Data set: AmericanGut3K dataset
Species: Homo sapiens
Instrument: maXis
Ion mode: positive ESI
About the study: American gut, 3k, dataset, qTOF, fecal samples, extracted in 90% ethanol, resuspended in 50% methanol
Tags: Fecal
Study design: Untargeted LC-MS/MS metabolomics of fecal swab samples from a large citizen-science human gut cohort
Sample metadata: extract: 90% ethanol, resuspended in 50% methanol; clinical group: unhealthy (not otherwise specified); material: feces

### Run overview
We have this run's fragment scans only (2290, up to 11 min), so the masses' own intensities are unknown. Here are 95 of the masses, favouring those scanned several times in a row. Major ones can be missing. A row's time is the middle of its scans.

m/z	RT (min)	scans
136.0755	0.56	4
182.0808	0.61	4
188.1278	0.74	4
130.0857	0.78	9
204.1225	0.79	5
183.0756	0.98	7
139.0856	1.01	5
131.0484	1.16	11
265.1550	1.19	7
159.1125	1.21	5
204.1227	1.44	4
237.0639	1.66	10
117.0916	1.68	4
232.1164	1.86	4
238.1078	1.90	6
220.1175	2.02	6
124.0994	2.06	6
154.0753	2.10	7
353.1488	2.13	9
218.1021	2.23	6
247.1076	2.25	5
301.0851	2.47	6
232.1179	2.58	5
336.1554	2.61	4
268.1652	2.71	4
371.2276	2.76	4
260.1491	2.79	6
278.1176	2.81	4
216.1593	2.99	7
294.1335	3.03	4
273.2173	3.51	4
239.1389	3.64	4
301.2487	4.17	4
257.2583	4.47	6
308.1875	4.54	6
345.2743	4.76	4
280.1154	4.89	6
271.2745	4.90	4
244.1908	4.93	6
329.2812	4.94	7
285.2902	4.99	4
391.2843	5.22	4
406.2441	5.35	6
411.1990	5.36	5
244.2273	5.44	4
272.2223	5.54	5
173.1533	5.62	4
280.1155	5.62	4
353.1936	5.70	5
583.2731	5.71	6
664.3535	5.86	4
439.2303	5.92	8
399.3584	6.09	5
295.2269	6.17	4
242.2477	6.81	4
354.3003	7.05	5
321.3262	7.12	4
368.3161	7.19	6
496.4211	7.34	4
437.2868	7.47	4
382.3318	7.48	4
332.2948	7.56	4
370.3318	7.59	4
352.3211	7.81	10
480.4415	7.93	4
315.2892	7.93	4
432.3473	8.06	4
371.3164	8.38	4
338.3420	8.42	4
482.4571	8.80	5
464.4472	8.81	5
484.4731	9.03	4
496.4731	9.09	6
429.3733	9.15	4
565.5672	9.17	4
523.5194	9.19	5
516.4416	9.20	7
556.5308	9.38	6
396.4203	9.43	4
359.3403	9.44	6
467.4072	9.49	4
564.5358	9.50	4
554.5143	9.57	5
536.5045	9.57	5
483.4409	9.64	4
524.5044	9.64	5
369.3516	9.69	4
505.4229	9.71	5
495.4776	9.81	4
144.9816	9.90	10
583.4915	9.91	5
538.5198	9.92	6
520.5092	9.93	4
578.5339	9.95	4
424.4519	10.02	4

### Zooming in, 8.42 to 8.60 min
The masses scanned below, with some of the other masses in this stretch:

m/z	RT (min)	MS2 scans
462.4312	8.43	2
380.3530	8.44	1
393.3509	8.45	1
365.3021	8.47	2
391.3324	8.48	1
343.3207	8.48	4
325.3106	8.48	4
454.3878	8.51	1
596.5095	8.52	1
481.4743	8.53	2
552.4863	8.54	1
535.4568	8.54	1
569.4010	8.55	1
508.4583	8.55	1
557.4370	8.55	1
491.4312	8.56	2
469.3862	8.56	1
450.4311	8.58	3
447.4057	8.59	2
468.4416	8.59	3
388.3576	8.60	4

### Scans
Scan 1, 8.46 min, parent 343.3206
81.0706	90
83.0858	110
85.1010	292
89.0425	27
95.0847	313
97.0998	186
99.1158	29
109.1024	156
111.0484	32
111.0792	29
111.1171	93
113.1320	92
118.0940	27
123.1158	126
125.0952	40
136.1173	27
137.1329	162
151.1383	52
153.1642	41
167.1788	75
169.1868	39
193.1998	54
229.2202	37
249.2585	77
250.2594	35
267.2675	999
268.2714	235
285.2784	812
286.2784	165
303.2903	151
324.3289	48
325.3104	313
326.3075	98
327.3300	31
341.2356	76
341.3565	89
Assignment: Likely formula C21H42O3 ([M+H]+, ion C21H43O3+). Likely class: Fatty Acyls.
Peak formulas, by exact mass:
- 285.2784 C18H37O2+ loss of C3H6O
- 267.2675 C18H35O+ loss of C3H8O2
- 167.1788 C12H23+
- 153.1642 C11H21+
- 137.1329 C10H17+
- 125.0952 C8H13O+
- 123.1158 C9H15+
- 113.1320 C8H17+
- 111.1171 C8H15+
- 95.0847 C7H11+
- 85.1010 C6H13+
- 83.0858 C6H11+

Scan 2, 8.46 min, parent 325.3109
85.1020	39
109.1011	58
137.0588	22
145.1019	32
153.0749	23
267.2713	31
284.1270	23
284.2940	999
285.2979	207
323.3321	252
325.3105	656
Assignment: Tentative composition C21H41O2+. Another ion of the same compound would help confirm this. Much of the strong signal is not assigned to this ion.

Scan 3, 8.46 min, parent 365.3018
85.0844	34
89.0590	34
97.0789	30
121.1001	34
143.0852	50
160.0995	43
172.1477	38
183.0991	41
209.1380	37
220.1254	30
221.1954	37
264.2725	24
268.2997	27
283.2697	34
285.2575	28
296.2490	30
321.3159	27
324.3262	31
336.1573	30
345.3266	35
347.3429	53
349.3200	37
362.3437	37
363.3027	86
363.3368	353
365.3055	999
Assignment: Appears at about the same time as scan 1, and together they fit one molecule, C21H42O3, as [M+H]+ there and [M+Na]+ here. Going by this scan only: Fragments with one fitting formula: 143.0852 C11H11+, 89.0590 C4H9O2+.

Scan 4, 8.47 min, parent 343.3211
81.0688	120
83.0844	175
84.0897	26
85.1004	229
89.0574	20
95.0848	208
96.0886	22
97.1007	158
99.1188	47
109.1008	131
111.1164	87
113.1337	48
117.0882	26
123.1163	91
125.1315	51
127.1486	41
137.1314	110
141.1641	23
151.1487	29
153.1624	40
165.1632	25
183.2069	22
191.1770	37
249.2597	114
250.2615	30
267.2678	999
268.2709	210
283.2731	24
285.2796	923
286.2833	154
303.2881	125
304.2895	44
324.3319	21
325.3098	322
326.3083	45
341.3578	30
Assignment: Likely formula C21H42O3 ([M+H]+, ion C21H43O3+). Likely class: Fatty Acyls.
Peak formulas, by exact mass:
- 325.3098 C21H41O2+ loss of H2O
- 303.2881 C18H39O3+ loss of C3H4
- 267.2678 C18H35O+ loss of C3H8O2
- 137.1314 C10H17+
- 127.1486 C9H19+
- 125.1315 C9H17+
- 123.1163 C9H15+
- 111.1164 C8H15+
- 109.1008 C8H13+
- 97.1007 C7H13+
- 95.0848 C7H11+
- 85.1004 C6H13+
- 83.0844 C6H11+
- 81.0688 C6H9+

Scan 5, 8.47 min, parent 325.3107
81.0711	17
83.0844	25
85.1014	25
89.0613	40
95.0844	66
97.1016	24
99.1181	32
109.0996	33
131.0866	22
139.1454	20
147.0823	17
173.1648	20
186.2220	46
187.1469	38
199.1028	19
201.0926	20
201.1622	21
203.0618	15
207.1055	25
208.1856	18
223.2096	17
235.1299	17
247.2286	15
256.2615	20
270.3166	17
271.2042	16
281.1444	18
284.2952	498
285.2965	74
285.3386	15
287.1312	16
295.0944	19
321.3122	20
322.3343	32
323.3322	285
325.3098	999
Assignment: Tentative composition C21H41O2+. Another ion of the same compound would help confirm this.

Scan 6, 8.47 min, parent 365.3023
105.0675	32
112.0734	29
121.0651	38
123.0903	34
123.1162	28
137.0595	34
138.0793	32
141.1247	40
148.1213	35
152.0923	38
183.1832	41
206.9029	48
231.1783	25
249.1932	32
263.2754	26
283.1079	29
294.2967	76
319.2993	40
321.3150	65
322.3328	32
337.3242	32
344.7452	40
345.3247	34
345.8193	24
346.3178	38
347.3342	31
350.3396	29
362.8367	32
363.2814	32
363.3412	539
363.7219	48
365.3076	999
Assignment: Appears at about the same time as scan 1, and the two masses fit one molecule, C21H42O3, as [M+H]+ there and [M+Na]+ here. Going by this scan only: Fragments with one fitting formula: 152.0923 C6H10N5+, 137.0595 C8H9O2+, 123.1162 C9H15+, 121.0651 C8H9O+.

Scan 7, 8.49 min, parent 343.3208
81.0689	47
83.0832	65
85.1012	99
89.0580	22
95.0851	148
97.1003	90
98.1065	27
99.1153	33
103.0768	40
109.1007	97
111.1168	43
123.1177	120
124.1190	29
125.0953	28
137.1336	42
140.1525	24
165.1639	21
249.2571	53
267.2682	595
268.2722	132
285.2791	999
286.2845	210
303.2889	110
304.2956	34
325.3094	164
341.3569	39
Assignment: Likely formula C21H42O3 ([M+H]+, ion C21H43O3+). Likely class: Fatty Acyls.
Peak formulas, by exact mass:
- 325.3094 C21H41O2+ loss of H2O
- 303.2889 C18H39O3+ loss of C3H4
- 285.2791 C18H37O2+ loss of C3H6O
- 267.2682 C18H35O+ loss of C3H8O2
- 249.2571 C18H33+
- 111.1168 C8H15+
- 109.1007 C8H13+
- 97.1003 C7H13+
- 95.0851 C7H11+
- 85.1012 C6H13+
- 81.0689 C6H9+

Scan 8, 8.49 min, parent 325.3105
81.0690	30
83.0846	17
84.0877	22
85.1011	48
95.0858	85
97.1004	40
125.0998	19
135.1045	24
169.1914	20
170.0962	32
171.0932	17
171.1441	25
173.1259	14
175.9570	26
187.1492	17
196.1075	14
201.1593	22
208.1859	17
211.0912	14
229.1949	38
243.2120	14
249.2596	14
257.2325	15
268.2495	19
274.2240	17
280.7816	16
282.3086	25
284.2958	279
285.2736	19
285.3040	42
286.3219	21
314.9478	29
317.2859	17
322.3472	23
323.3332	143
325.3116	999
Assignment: Fragments with one fitting formula: 97.1004 C7H13+, 95.0858 C7H11+, 85.1011 C6H13+, 83.0846 C6H11+, 81.0690 C6H9+.

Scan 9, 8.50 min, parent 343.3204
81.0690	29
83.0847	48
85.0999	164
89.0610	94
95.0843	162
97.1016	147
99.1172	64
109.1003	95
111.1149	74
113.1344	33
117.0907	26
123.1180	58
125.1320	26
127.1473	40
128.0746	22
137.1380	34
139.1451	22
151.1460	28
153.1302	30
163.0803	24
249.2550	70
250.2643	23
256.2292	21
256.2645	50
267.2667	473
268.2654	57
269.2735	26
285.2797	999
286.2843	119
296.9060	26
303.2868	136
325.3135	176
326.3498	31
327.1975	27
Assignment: Fragments with one fitting formula: 109.1003 C8H13+, 99.1172 C7H15+.

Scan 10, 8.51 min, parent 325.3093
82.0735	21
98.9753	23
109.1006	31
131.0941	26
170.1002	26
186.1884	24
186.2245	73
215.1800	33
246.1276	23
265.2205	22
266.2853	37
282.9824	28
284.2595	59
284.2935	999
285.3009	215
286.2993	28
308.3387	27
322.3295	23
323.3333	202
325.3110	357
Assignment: Tentative composition C21H41O2+. Another ion of the same compound would help confirm this. Much of the strong signal is not assigned to this ion.

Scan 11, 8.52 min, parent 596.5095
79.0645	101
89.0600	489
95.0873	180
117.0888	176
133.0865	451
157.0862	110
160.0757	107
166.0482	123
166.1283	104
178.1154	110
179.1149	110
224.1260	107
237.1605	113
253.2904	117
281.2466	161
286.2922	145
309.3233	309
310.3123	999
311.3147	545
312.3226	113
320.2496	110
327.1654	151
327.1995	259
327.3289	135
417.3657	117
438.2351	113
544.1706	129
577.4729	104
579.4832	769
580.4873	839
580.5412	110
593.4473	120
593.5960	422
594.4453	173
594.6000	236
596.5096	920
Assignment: Tentative composition C32H70NO8+.

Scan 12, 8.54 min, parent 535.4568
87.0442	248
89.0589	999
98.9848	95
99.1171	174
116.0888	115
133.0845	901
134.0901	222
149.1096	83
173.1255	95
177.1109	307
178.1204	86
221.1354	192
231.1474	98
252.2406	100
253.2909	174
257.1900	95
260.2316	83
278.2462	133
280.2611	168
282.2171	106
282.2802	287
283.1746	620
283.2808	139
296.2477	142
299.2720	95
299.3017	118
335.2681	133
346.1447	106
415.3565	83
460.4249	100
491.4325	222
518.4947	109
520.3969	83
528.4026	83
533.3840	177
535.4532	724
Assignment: Likely formula C30H62O7 ([M+H]+, ion C30H63O7+).
Peak formulas, by exact mass:
- 535.4532 C30H63O7+ (precursor)
- 283.1746 C12H27O7+
- 257.1900 C18H25O+
- 99.1171 C7H15+
- 87.0442 C4H7O2+
Ranked candidates for C30H62O7 [M+H]+:
- 41% CCCCCCCCCCCCCCCCCCOCCOCCOCCOCCOCCOCCO
- 5% CCCCCCCCCCOCCOCCOCCOCCOCCOCCOCCCCCCCC
- 3% CCCCCCCCCCCCCCCCCCC(O)COCCOCCOCCOCCOCCO
- 51% none of these

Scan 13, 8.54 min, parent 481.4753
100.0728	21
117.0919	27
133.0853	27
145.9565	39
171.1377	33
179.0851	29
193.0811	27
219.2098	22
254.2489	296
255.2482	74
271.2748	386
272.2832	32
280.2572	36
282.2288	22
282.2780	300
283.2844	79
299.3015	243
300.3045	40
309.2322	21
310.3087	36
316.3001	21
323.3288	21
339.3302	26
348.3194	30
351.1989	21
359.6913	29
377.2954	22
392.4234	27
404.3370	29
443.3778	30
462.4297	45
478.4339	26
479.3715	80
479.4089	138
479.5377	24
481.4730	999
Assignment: Fragments with one fitting formula: 171.1377 C10H19O2+, 133.0853 C6H13O3+.

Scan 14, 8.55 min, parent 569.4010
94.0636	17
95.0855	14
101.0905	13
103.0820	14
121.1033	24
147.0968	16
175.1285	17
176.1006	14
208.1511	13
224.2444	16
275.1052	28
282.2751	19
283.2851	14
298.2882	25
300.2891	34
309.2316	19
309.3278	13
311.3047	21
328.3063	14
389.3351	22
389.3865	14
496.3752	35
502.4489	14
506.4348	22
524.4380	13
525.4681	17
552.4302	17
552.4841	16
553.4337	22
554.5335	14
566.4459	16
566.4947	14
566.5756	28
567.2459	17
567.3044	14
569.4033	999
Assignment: Tentative composition C30H58NaO8+. This scan alone may not settle the call.

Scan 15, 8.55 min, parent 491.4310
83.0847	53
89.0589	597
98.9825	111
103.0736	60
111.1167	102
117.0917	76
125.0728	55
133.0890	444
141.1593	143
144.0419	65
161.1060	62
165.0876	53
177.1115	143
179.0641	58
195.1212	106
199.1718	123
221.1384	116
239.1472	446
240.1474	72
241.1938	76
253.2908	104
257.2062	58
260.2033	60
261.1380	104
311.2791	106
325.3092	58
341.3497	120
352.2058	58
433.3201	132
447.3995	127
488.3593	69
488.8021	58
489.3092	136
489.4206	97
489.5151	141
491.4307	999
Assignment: Likely formula C28H58O6 ([M+H]+, ion C28H59O6+).

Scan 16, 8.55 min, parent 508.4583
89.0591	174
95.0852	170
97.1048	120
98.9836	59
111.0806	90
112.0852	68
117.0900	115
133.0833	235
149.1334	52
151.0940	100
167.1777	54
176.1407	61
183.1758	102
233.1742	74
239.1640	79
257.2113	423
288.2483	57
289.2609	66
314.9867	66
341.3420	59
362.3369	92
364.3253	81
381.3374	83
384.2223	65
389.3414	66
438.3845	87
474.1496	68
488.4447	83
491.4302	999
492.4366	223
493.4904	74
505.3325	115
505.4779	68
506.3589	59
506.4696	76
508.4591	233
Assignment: Comes out with scan 15, and the two masses fit one molecule, C28H58O6, as [M+H]+ there and [M+NH4]+ here. The ion is then C28H62NO6+.
Peak formulas, by exact mass:
- 508.4591 C28H62NO6+ (precursor)
- 491.4302 C28H59O6+ loss of NH3
- 257.2113 C15H29O3+
- 239.1640 C14H23O3+
- 233.1742 C12H25O4+
- 117.0900 C6H13O2+
- 111.0806 C7H11O+
- 95.0852 C7H11+
Ranked candidates for C28H58O6 [M+NH4]+:
- 36% 2-[2-[2-[2-(2-octadecoxyethoxy)ethoxy]ethoxy]ethoxy]ethanol, CCCCCCCCCCCCCCCCCCOCCOCCOCCOCCOCCO
- 64% none of these

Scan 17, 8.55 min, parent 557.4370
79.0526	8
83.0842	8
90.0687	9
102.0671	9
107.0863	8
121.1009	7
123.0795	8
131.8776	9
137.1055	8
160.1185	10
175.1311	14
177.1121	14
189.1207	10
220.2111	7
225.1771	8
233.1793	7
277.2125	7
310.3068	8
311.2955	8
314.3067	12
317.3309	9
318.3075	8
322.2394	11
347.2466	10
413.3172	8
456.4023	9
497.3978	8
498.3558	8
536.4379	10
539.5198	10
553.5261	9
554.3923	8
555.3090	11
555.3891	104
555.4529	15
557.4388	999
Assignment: Appears at about the same time as scan 12, and the two masses fit one molecule, C30H62O7, as [M+H]+ there and [M+Na]+ here. So this ion is probably C30H62NaO7+.

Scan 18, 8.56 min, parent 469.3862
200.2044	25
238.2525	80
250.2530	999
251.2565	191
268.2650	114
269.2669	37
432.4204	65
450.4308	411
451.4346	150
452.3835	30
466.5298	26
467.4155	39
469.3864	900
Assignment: Tentative composition C26H54NaO5+. Another ion of the same compound would help confirm this. Much of the strong signal is not assigned to this ion.

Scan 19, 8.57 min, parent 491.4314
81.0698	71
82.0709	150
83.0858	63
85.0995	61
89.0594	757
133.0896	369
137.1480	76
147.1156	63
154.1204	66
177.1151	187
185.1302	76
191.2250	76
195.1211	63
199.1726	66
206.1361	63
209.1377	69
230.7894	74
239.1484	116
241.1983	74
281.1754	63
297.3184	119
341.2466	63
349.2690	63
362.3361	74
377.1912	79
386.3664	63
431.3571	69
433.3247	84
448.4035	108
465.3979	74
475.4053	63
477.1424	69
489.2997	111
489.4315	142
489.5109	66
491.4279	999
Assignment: The ion is C28H59O6+. This scan alone may not settle the call.

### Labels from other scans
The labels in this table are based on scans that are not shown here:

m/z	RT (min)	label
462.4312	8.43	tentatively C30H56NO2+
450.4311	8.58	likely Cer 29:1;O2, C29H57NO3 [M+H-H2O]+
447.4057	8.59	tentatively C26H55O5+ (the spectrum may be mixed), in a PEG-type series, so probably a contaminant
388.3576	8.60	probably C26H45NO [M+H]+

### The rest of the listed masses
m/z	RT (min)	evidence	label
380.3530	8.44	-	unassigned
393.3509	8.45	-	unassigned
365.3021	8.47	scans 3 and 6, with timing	probably [M+Na]+ of the molecule that gives 343.3207 (C21H42O3)
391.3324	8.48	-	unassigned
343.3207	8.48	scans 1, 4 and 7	probably C21H42O3 [M+H]+
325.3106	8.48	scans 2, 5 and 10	tentatively C21H41O2+ (the spectrum may be mixed)
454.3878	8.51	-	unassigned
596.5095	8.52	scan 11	tentatively C32H70NO8+
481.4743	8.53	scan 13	unassigned
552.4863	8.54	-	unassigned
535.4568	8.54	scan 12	probably C30H62O7 [M+H]+, in a PEG-type series, so probably a contaminant
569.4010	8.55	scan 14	tentatively C30H58NaO8+
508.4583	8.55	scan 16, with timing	probably [M+NH4]+ of the molecule that gives 491.4312 (C28H58O6), in a PEG-type series, so probably a contaminant
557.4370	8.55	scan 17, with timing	probably [M+Na]+ of the molecule that gives 535.4568 (C30H62O7), in a PEG-type series, so probably a contaminant
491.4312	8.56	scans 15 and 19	probably C28H58O6 [M+H]+, in a PEG-type series, so probably a contaminant
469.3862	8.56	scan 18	tentatively C26H54NaO5+ (the spectrum may be mixed)
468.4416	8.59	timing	probably [M+H]+ of the molecule that gives 450.4311 (likely Cer 29:1;O2)

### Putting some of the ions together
- At 8.48 min, 2 masses probably come from one molecule, C21H42O3: 343.3207 [M+H]+ and 365.3021 [M+Na]+.
- At 8.54 min, 2 masses probably come from one molecule, C30H62O7, in a PEG-type series, so probably a contaminant: 535.4568 [M+H]+ and 557.4370 [M+Na]+.
- At 8.56 min, 2 masses probably come from one molecule, C28H58O6, in a PEG-type series, so probably a contaminant: 491.4312 [M+H]+ and 508.4583 [M+NH4]+.
- At 8.58 min, 2 masses probably come from one molecule, likely Cer 29:1;O2 (C29H57NO3): 450.4311 [M+H-H2O]+ and 468.4416 [M+H]+.